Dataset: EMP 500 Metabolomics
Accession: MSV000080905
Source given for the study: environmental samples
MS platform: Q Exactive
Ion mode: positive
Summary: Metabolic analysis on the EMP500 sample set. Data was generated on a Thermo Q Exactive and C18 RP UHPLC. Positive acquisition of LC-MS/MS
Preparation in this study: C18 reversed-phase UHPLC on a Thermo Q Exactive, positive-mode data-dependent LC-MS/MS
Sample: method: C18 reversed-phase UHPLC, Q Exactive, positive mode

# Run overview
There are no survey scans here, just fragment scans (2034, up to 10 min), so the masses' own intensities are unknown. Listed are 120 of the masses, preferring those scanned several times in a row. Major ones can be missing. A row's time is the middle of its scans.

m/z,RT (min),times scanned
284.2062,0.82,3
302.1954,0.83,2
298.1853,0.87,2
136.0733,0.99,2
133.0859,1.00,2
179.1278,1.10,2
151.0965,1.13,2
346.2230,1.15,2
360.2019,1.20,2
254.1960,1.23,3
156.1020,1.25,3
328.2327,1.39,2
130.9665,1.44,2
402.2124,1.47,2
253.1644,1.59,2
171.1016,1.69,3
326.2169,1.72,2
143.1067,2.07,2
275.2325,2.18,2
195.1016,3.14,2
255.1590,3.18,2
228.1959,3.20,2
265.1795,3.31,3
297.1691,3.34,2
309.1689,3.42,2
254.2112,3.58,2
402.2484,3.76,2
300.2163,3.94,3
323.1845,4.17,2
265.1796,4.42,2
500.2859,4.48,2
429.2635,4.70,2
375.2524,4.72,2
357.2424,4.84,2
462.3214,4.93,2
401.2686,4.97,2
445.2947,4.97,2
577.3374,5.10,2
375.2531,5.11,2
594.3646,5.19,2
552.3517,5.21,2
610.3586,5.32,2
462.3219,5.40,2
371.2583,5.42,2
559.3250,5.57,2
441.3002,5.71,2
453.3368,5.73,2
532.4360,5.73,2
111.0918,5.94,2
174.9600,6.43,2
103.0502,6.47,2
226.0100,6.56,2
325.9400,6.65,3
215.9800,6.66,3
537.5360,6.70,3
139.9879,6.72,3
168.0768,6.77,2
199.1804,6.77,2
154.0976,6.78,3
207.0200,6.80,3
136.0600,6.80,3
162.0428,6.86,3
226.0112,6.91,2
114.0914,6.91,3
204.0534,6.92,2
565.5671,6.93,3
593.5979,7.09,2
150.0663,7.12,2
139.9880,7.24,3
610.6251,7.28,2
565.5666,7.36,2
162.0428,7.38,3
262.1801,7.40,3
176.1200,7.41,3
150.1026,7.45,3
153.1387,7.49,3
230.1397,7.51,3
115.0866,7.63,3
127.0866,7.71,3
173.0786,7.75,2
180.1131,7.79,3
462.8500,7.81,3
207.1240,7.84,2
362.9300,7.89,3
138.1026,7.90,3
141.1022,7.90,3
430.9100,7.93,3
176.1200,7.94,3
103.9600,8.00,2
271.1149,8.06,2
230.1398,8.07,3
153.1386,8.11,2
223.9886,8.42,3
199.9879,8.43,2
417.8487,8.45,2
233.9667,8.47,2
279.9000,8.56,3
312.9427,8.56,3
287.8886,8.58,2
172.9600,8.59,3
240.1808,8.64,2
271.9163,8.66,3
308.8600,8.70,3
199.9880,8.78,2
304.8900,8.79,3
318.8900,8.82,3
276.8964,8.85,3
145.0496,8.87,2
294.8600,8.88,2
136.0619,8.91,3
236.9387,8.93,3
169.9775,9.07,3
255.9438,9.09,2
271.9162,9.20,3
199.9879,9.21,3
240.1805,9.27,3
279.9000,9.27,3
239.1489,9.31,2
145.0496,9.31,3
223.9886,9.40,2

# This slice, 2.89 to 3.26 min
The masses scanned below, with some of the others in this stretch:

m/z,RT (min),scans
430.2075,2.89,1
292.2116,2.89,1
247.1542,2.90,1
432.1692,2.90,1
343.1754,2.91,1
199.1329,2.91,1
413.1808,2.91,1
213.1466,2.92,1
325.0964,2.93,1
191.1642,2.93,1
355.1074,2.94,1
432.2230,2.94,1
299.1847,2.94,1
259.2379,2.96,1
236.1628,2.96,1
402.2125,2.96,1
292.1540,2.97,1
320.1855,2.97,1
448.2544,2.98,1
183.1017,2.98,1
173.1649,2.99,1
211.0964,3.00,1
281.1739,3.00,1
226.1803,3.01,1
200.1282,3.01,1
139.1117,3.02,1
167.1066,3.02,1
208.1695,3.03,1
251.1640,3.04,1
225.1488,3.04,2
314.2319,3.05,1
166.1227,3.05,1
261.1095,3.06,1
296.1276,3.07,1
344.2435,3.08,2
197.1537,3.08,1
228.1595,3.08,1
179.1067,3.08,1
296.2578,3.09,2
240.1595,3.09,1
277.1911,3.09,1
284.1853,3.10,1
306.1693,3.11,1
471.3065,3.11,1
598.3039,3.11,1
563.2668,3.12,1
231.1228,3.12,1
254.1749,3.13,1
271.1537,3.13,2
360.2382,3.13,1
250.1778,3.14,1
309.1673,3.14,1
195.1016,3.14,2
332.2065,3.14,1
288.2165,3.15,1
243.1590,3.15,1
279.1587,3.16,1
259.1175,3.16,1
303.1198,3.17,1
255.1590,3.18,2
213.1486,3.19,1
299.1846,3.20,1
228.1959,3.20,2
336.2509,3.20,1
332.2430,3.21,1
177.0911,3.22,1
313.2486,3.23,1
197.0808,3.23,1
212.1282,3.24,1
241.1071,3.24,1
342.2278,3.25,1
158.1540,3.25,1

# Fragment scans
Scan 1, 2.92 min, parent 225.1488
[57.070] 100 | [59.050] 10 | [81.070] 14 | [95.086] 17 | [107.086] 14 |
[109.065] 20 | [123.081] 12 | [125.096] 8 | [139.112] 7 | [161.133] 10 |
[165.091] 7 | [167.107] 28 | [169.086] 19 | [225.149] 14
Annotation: Composition C13H21O3+; not identified further.
Assigned peaks:
  57.070 C4H9+
  59.050 C3H7O+
  81.070 C6H9+
  95.086 C7H11+
  107.086 C8H11+
  109.065 C7H9O+
  123.081 C8H11O+
  125.096 C8H13O+
  139.112 C9H15O+ (loss of C4H6O2)
  161.133 C12H17+ (loss of CH2O2 + H2O)
  165.091 C10H13O2+ (loss of C3H8O)
  167.107 C10H15O2+ (loss of C3H6O)
  169.086 C9H13O3+ (loss of C4H8)
  225.149 C13H21O3+ precursor

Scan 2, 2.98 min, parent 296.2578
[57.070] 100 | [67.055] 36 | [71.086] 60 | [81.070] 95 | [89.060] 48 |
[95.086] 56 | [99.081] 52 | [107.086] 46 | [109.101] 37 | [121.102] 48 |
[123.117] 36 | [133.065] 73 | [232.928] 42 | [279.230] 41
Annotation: C18H34NO2+; most likely C18H30O2 as [M+NH4]+. No structure assigned.
Assigned peaks:
  57.070 C4H9+
  67.055 C5H7+
  71.086 C5H11+
  81.070 C6H9+
  95.086 C7H11+
  99.081 C6H11O+
  107.086 C8H11+
  109.101 C8H13+
  121.102 C9H13+
  123.117 C9H15+
  133.065 C9H9O+

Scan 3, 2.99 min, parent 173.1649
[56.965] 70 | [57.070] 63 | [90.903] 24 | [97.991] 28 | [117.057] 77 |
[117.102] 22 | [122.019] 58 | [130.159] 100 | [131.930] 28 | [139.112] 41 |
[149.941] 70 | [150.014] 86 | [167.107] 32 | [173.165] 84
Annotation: Tentatively 1,1-dibutylurea, CCCCN(CCCC)C(N)=O or a related isomer (C9H20N2O, [M+H]+). Some main peaks are unassigned, so the spectrum may be mixed.

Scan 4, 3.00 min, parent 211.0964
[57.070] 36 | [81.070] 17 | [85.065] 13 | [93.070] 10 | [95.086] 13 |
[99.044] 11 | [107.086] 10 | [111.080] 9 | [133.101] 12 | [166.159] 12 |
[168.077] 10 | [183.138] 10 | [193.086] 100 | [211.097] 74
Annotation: Composition C11H15O4+; not identified further.
Assigned peaks:
  57.070 C4H9+
  81.070 C6H9+
  85.065 C5H9O+
  93.070 C7H9+
  95.086 C7H11+
  99.044 C5H7O2+
  107.086 C8H11+
  111.080 C7H11O+
  133.101 C10H13+ (loss of CH2O4)
  193.086 C11H13O3+ (loss of H2O)
  211.097 C11H15O4+ precursor

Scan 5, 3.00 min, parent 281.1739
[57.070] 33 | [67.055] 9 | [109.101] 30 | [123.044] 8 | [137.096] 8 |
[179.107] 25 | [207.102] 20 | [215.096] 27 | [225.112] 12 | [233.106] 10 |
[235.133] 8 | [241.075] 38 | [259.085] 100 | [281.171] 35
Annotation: Ion formula probably C16H25O4+. Some main peaks are unassigned, so the spectrum may be mixed.

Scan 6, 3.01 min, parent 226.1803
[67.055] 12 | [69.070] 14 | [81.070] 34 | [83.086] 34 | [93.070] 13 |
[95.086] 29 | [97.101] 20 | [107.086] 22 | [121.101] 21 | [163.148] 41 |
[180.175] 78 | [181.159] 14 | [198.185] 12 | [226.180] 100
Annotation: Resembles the [M+H-H2O]+ spectrum of FA 13:1;O2 (m/z 227.1642); the precursor differs by +HN -O. That gives C13H24NO2+. Likely change: O replaced by NH (such as acid to amide). The formula is firmer than the structure.
Assigned peaks:
  67.055 C5H7+
  69.070 C5H9+
  81.070 C6H9+
  83.086 C6H11+
  93.070 C7H9+
  95.086 C7H11+
  97.101 C7H13+
  107.086 C8H11+
  121.101 C9H13+
  163.148 C12H19+ (loss of CH5NO2)
  180.175 C12H22N+ (loss of CH2O2)
  181.159 C12H21O+ (loss of CH3NO)
  226.180 C13H24NO2+ precursor

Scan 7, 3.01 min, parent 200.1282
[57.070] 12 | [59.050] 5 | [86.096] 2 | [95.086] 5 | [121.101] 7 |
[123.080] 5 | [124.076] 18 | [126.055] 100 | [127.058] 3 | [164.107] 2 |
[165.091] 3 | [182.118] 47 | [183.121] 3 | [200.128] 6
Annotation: C10H18NO3+; most likely C10H17NO3 as [M+H]+. No structure assigned.
Assigned peaks:
  57.070 C4H9+
  59.050 C3H7O+
  95.086 C7H11+
  121.101 C9H13+ (loss of CH5NO3)
  123.080 C8H11O+ (loss of C2H7NO2)
  124.076 C7H10NO+ (loss of C3H8O2)
  126.055 C6H8NO2+ (loss of C4H10O)
  182.118 C10H16NO2+ (loss of H2O)
  200.128 C10H18NO3+ precursor

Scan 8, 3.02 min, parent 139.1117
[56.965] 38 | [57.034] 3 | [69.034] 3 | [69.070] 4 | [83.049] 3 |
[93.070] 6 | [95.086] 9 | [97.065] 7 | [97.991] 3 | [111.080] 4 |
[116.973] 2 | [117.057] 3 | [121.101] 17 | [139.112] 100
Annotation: Composition C9H15O+; not identified further.
Assigned peaks:
  57.034 C3H5O+ (loss of C6H10)
  69.034 C4H5O+ (loss of C5H10)
  69.070 C5H9+ (loss of C4H6O)
  83.049 C5H7O+ (loss of C4H8)
  93.070 C7H9+ (loss of C2H6O)
  95.086 C7H11+ (loss of C2H4O)
  97.065 C6H9O+ (loss of C3H6)
  111.080 C7H11O+ (loss of C2H4)
  121.101 C9H13+ (loss of H2O)
  139.112 C9H15O+ precursor
Candidates, with the chance of each:
  Trans,cis-2,6-Nonadienal, CCC=CCCC=CC=O as [M+H]+, p=0.05
  4-Hydroxynonenal, CCCCCC(O)C=CC=O as [M+H-H2O]+, p=0.05
  2-prop-2-enylcyclohexan-1-one, C=CCC1CCCCC1=O as [M+H]+, p=0.03
  something else, p=0.87

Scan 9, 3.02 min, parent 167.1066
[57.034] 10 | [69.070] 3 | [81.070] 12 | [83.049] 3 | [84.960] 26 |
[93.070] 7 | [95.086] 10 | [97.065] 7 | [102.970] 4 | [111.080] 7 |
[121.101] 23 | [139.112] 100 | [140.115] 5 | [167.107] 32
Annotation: Composition C10H15O2+; not identified further.
Assigned peaks:
  57.034 C3H5O+
  81.070 C6H9+ (loss of C4H6O2)
  93.070 C7H9+ (loss of C3H6O2)
  95.086 C7H11+ (loss of C3H4O2)
  97.065 C6H9O+ (loss of C4H6O)
  111.080 C7H11O+ (loss of C3H4O)
  121.101 C9H13+ (loss of CH2O2)
  139.112 C9H15O+ (loss of CO)
  167.107 C10H15O2+ precursor

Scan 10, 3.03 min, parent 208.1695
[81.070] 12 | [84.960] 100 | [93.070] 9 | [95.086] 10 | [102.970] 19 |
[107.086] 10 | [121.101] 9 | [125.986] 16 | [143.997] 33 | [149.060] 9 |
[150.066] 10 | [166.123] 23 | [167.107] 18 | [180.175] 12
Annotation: Composition C13H22NO+; not identified further. Another ion of the same compound would help confirm this. Some main peaks are unassigned, so the spectrum may be mixed.

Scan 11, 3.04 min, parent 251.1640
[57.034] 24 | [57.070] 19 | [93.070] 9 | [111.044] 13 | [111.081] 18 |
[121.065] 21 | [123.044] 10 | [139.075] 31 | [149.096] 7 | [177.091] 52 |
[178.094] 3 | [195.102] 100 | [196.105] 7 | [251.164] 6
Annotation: C15H23O3+; most likely C15H22O3 as [M+H]+. No structure assigned.
Assigned peaks:
  57.034 C3H5O+
  57.070 C4H9+
  93.070 C7H9+
  111.044 C6H7O2+
  111.081 C7H11O+
  121.065 C8H9O+
  123.044 C7H7O2+
  139.075 C8H11O2+
  149.096 C10H13O+
  177.091 C11H13O2+ (loss of C4H10O)
  195.102 C11H15O3+ (loss of C4H8)
  251.164 C15H23O3+ precursor

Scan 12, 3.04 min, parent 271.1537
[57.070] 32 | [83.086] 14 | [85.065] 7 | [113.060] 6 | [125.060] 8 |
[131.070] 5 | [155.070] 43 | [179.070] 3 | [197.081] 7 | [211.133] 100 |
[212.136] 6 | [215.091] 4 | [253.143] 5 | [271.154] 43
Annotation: Ion formula probably C14H23O5+.
Assigned peaks:
  57.070 C4H9+
  83.086 C6H11+
  85.065 C5H9O+
  113.060 C6H9O2+
  125.060 C7H9O2+
  131.070 C6H11O3+
  155.070 C8H11O3+
  197.081 C10H13O4+ (loss of C4H10O)
  211.133 C12H19O3+ (loss of C2H4O2)
  253.143 C14H21O4+ (loss of H2O)
  271.154 C14H23O5+ precursor

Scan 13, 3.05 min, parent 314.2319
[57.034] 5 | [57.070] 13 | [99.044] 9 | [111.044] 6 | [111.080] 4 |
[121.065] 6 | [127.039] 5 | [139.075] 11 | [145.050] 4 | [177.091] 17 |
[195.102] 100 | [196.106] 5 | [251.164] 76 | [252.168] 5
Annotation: Ion formula probably C17H32NO4+. This scan alone may not settle the call. Some main peaks are unassigned, so the spectrum may be mixed.

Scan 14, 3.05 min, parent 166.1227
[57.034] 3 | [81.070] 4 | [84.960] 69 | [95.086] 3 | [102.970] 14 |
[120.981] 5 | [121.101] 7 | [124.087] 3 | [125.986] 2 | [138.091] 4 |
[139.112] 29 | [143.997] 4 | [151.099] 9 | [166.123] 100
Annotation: Ion formula probably C10H16NO+.

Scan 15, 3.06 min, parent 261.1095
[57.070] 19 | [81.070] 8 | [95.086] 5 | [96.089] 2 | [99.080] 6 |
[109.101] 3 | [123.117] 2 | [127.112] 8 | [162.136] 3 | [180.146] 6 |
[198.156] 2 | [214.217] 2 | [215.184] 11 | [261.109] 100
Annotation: C13H18NaO4+; most likely C13H18O4 as [M+Na]+. No structure assigned. This scan alone may not settle the call.
Assigned peaks:
  57.070 C4H9+
  81.070 C6H9+
  95.086 C7H11+
  99.080 C6H11O+
  109.101 C8H13+
  123.117 C9H15+
  127.112 C8H15O+
  261.109 C13H18NaO4+ precursor

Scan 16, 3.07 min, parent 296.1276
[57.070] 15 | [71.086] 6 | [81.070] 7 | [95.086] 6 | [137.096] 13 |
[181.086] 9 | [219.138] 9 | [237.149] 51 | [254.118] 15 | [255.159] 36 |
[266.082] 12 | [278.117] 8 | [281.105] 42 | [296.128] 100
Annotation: C18H18NO3+; most likely C18H17NO3 as [M+H]+. No structure assigned.
Assigned peaks:
  57.070 C4H9+
  71.086 C5H11+
  81.070 C6H9+
  95.086 C7H11+
  137.096 C9H13O+
  181.086 C10H13O3+
  254.118 C16H16NO2+ (loss of C2H2O)
  266.082 C16H12NO3+ (loss of C2H6)
  278.117 C18H16NO2+ (loss of H2O)
  281.105 C17H15NO3+•
  296.128 C18H18NO3+ precursor

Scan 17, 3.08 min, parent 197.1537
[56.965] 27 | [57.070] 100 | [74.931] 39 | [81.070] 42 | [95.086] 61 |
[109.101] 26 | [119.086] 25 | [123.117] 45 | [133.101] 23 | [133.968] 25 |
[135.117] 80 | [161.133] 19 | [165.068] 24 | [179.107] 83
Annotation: Composition C12H21O2+; not identified further.
Assigned peaks:
  57.070 C4H9+
  81.070 C6H9+
  95.086 C7H11+
  109.101 C8H13+ (loss of C4H8O2)
  119.086 C9H11+
  123.117 C9H15+ (loss of C3H6O2)
  133.101 C10H13+
  135.117 C10H15+ (loss of C2H6O2)
  161.133 C12H17+ (loss of 2 H2O)

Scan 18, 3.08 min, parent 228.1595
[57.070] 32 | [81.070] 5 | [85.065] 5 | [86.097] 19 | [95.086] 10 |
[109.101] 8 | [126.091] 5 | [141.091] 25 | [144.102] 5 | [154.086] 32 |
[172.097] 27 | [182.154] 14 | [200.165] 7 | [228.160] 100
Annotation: Composition C12H22NO3+; not identified further.
Assigned peaks:
  57.070 C4H9+
  81.070 C6H9+
  85.065 C5H9O+
  86.097 C5H12N+
  95.086 C7H11+
  109.101 C8H13+
  126.091 C7H12NO+
  141.091 C8H13O2+ (loss of C4H9NO)
  144.102 C7H14NO2+ (loss of C5H8O)
  154.086 C8H12NO2+ (loss of C4H10O)
  172.097 C8H14NO3+ (loss of C4H8)
  182.154 C11H20NO+ (loss of CH2O2)
  200.165 C11H22NO2+ (loss of CO)
  228.160 C12H22NO3+ precursor

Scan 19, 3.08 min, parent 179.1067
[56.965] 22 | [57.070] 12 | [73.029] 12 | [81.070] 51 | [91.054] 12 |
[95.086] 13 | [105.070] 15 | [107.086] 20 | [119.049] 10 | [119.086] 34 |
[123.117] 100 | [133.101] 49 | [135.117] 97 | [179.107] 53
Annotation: C11H15O2+; most likely C11H14O2 as [M+H]+. No structure assigned.
Assigned peaks:
  57.070 C4H9+
  73.029 C3H5O2+
  81.070 C6H9+ (loss of C5H6O2)
  91.054 C7H7+ (loss of C4H8O2)
  95.086 C7H11+ (loss of C4H4O2)
  105.070 C8H9+ (loss of C3H6O2)
  107.086 C8H11+ (loss of C3H4O2)
  119.049 C8H7O+ (loss of C3H8O)
  119.086 C9H11+ (loss of C2H4O2)
  123.117 C9H15+ (loss of C2O2)
  133.101 C10H13+ (loss of CH2O2)
  135.117 C10H15+ (loss of CO2)
  179.107 C11H15O2+ precursor

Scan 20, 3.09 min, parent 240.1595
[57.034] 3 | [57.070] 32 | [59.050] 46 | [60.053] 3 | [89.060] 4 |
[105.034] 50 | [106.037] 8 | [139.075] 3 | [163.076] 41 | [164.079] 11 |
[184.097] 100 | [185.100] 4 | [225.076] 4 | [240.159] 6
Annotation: Composition C13H22NO3+; not identified further.
Assigned peaks:
  57.070 C4H9+
  59.050 C3H7O+
  105.034 C7H5O+
  163.076 C10H11O2+
  184.097 C9H14NO3+ (loss of C4H8)
  240.159 C13H22NO3+ precursor

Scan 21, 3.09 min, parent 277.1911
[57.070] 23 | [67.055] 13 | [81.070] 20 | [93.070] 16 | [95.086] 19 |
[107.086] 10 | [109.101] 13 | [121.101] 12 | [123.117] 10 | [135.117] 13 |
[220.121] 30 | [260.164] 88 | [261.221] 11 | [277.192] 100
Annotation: Ion formula probably C16H25N2O2+.
Assigned peaks:
  57.070 C4H9+
  67.055 C5H7+
  81.070 C6H9+
  93.070 C7H9+
  95.086 C7H11+
  107.086 C8H11+
  109.101 C8H13+
  121.101 C9H13+
  123.117 C9H15+
  135.117 C10H15+
  220.121 C12H16N2O2+•
  260.164 C16H22NO2+ (loss of NH3)
  277.192 C16H25N2O2+ precursor
Candidates for C16H24N2O2 [M+H]+, with the chance of each:
  Hederacine B, CC1=C2CC3N(C)C2(CC2(C)C(N)CCC32C)OC1=O, p=0.14
  something else, p=0.86

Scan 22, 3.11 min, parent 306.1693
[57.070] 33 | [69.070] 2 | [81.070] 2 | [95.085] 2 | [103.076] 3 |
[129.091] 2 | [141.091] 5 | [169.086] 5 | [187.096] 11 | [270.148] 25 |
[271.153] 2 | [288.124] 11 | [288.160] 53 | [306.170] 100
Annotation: Composition C17H24NO4+; not identified further.
Assigned peaks:
  57.070 C4H9+
  103.076 C5H11O2+
  141.091 C8H13O2+
  169.086 C9H13O3+
  187.096 C9H15O4+
  270.148 C17H20NO2+ (loss of 2 H2O)
  288.160 C17H22NO3+ (loss of H2O)
  306.170 C17H24NO4+ precursor

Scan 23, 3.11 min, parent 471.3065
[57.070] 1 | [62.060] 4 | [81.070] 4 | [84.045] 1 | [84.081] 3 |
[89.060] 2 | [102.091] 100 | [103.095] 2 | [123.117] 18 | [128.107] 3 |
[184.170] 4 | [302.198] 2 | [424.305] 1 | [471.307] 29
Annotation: Ion formula probably C24H43N2O7+.
Assigned peaks:
  62.060 C2H8NO+
  81.070 C6H9+
  102.091 C5H12NO+
  123.117 C9H15+
  184.170 C11H22NO+
  471.307 C24H43N2O7+ precursor

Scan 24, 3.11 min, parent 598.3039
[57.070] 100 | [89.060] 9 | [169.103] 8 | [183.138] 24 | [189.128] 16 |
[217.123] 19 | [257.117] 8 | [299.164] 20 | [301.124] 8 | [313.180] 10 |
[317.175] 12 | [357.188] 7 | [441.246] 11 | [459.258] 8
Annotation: By mass alone: 89.060 C4H9O2+, 57.070 C4H9+. Formula candidates: C30H48NO9S+, score 0.08. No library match.

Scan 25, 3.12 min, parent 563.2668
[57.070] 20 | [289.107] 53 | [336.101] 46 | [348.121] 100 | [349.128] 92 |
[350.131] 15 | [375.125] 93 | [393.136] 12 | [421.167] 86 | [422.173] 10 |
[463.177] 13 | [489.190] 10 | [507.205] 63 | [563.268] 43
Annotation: Losses from the precursor: C4H8 to 507.205. By mass alone: 57.070 C4H9+. No formula scored well. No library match.

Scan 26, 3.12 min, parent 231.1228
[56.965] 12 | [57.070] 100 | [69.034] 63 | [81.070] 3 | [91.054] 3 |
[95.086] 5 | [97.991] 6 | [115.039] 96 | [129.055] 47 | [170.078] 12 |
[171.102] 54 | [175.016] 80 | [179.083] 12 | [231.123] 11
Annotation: Ion formula probably C11H19O5+.
Assigned peaks:
  57.070 C4H9+
  69.034 C4H5O+
  95.086 C7H11+
  115.039 C5H7O3+
  129.055 C6H9O3+
  171.102 C9H15O3+ (loss of C2H4O2)
  231.123 C11H19O5+ precursor

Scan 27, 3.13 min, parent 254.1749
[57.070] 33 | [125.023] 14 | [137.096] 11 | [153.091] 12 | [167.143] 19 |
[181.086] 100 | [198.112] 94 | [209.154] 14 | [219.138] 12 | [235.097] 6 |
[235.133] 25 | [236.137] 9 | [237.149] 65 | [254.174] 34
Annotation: Composition C14H24NO3+; not identified further.
Assigned peaks:
  57.070 C4H9+
  125.023 C6H5O3+
  137.096 C9H13O+
  153.091 C9H13O2+
  167.143 C11H19O+ (loss of C3H5NO2)
  181.086 C10H13O3+ (loss of C4H11N)
  198.112 C10H16NO3+ (loss of C4H8)
  209.154 C13H21O2+ (loss of CH3NO)
  219.138 C14H19O2+ (loss of H2O + NH3)
  237.149 C14H21O3+ (loss of NH3)
  254.174 C14H24NO3+ precursor

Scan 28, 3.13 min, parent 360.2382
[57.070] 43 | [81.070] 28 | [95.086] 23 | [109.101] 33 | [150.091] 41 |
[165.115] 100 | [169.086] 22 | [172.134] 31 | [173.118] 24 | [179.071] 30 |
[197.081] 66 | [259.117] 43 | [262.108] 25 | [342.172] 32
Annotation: Ion formula probably C18H34NO6+.
Assigned peaks:
  57.070 C4H9+
  81.070 C6H9+
  95.086 C7H11+
  109.101 C8H13+
  150.091 C9H12NO+
  165.115 C10H15NO+•
  169.086 C9H13O3+
  172.134 C9H18NO2+
  173.118 C9H17O3+
  179.071 C10H11O3+
  197.081 C10H13O4+
  259.117 C12H19O6+

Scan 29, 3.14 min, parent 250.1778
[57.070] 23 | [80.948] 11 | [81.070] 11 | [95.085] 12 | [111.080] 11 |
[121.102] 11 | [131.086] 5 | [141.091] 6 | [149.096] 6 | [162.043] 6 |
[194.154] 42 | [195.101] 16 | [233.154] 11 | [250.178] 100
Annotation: Composition C13H25NNaO2+; not identified further. Another ion of the same compound would help confirm this.
Assigned peaks:
  57.070 C4H9+
  81.070 C6H9+
  95.085 C7H11+
  111.080 C7H11O+
  121.102 C9H13+
  131.086 C10H11+
  141.091 C8H13O2+
  149.096 C10H13O+
  194.154 C12H20NO+
  250.178 C13H25NNaO2+ precursor

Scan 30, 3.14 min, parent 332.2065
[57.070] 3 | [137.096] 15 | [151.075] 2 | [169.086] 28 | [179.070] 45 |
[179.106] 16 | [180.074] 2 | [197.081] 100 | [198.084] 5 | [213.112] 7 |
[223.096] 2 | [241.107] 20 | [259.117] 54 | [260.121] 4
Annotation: C16H30NO6+; most likely C16H26O6 as [M+NH4]+. No structure assigned.
Assigned peaks:
  137.096 C9H13O+
  169.086 C9H13O3+
  179.070 C10H11O3+
  179.106 C11H15O2+
  213.112 C11H17O4+
  259.117 C12H19O6+ (loss of C4H11N)

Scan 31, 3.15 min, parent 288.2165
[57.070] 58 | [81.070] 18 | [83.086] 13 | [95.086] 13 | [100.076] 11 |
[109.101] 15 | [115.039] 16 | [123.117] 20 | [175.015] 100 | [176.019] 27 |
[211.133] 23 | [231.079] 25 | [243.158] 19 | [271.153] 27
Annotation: C15H30NO4+; most likely C15H26O4 as [M+NH4]+. No structure assigned.
Assigned peaks:
  57.070 C4H9+
  81.070 C6H9+
  83.086 C6H11+
  95.086 C7H11+
  109.101 C8H13+
  115.039 C5H7O3+
  123.117 C9H15+
  211.133 C12H19O3+
  243.158 C13H23O4+ (loss of C2H7N)

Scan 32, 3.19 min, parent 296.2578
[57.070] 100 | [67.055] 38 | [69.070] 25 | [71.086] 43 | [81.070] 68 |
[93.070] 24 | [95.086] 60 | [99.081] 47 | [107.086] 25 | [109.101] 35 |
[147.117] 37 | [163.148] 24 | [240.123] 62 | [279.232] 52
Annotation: Composition C18H34NO2+; not identified further.
Assigned peaks:
  57.070 C4H9+
  67.055 C5H7+
  69.070 C5H9+
  71.086 C5H11+
  81.070 C6H9+
  93.070 C7H9+
  95.086 C7H11+
  99.081 C6H11O+
  107.086 C8H11+
  109.101 C8H13+
  147.117 C11H15+
  163.148 C12H19+
  279.232 C18H31O2+ (loss of NH3)

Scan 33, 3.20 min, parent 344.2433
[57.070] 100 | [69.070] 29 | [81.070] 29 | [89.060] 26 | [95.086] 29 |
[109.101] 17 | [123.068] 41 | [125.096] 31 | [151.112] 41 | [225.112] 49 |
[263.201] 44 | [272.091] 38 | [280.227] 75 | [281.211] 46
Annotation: Ion formula probably C18H34NO5+.
Assigned peaks:
  57.070 C4H9+
  69.070 C5H9+
  81.070 C6H9+
  95.086 C7H11+
  109.101 C8H13+
  125.096 C8H13O+
  151.112 C10H15O+
  263.201 C17H27O2+
  280.227 C17H30NO2+ (loss of CH2O2 + H2O)
  281.211 C17H29O3+ (loss of CH5NO2)

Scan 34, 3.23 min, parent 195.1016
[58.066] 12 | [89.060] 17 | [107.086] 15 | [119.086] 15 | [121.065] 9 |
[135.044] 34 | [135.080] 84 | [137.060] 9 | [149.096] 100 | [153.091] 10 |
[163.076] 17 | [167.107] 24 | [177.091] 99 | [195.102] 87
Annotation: Composition C11H15O3+; not identified further.
Assigned peaks:
  107.086 C8H11+ (loss of C3H4O3)
  119.086 C9H11+ (loss of C2H4O3)
  121.065 C8H9O+ (loss of C3H6O2)
  135.044 C8H7O2+ (loss of C3H8O)
  135.080 C9H11O+ (loss of C2H4O2)
  137.060 C8H9O2+ (loss of C3H6O)
  149.096 C10H13O+ (loss of CH2O2)
  153.091 C9H13O2+ (loss of C2H2O)
  163.076 C10H11O2+ (loss of CH4O)
  167.107 C10H15O2+ (loss of CO)
  177.091 C11H13O2+ (loss of H2O)
  195.102 C11H15O3+ precursor

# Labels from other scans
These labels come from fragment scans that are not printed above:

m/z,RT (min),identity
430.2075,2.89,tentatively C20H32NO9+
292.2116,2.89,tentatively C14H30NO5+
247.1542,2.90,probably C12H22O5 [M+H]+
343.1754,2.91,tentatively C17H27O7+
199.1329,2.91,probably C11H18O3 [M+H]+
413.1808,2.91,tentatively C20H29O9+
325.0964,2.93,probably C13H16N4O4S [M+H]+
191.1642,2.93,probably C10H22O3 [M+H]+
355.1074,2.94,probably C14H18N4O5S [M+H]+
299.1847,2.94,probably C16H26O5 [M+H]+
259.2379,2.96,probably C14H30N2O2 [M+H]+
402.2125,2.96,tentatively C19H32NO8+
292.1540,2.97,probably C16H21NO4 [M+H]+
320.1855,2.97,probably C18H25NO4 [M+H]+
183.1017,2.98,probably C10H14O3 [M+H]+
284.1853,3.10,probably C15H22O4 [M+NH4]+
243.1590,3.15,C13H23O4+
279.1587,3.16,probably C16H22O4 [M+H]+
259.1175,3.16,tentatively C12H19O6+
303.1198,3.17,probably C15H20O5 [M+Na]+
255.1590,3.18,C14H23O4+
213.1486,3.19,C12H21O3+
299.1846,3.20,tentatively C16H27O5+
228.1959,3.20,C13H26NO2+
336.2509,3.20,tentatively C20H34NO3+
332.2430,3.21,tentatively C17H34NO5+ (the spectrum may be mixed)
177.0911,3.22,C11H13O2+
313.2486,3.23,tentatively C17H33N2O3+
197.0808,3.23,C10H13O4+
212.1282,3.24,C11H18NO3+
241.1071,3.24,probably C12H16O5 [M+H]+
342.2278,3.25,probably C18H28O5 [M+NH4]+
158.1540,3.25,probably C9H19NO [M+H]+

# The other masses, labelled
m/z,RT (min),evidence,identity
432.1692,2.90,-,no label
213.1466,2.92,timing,probably [M+Na]+ of the molecule that gives 191.1642 (C10H22O3)
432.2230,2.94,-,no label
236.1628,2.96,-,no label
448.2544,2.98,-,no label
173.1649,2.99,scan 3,"tentatively 1,1-dibutylurea or an isomer, C9H20N2O [M+H]+ (the spectrum may be mixed)"
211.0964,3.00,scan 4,C11H15O4+
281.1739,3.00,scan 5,tentatively C16H25O4+ (the spectrum may be mixed)
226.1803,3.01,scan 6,C13H24NO2+
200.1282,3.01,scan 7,probably C10H17NO3 [M+H]+
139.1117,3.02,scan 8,C9H15O+
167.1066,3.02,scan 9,C10H15O2+
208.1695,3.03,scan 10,probably C13H22NO+ (the spectrum may be mixed)
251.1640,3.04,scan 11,probably C15H22O3 [M+H]+
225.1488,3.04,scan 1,C13H21O3+
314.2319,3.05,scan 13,tentatively C17H32NO4+ (the spectrum may be mixed)
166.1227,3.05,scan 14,tentatively C10H16NO+
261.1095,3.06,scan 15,probably C13H18O4 [M+Na]+
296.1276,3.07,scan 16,probably C18H17NO3 [M+H]+
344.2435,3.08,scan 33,tentatively C18H34NO5+
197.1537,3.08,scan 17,C12H21O2+
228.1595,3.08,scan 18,C12H22NO3+
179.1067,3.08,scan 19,probably C11H14O2 [M+H]+
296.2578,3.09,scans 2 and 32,probably C18H30O2 [M+NH4]+
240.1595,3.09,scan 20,C13H22NO3+
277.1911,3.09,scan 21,tentatively C16H25N2O2+
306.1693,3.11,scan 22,C17H24NO4+
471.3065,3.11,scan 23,tentatively C24H43N2O7+
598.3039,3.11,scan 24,no label
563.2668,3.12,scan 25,no label
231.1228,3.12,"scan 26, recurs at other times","tentatively C11H19O5+ (perhaps background, or a peak's tail)"
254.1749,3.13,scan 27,C14H24NO3+
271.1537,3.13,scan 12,tentatively C14H23O5+
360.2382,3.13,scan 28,tentatively C18H34NO6+
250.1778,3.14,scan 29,probably C13H25NNaO2+
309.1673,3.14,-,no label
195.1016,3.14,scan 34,C11H15O3+
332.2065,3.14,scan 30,probably C16H26O6 [M+NH4]+
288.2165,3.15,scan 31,probably C15H26O4 [M+NH4]+

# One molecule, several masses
- At 2.93 min, 2 masses probably come from one molecule, C10H22O3: 191.1642 [M+H]+ and 213.1466 [M+Na]+.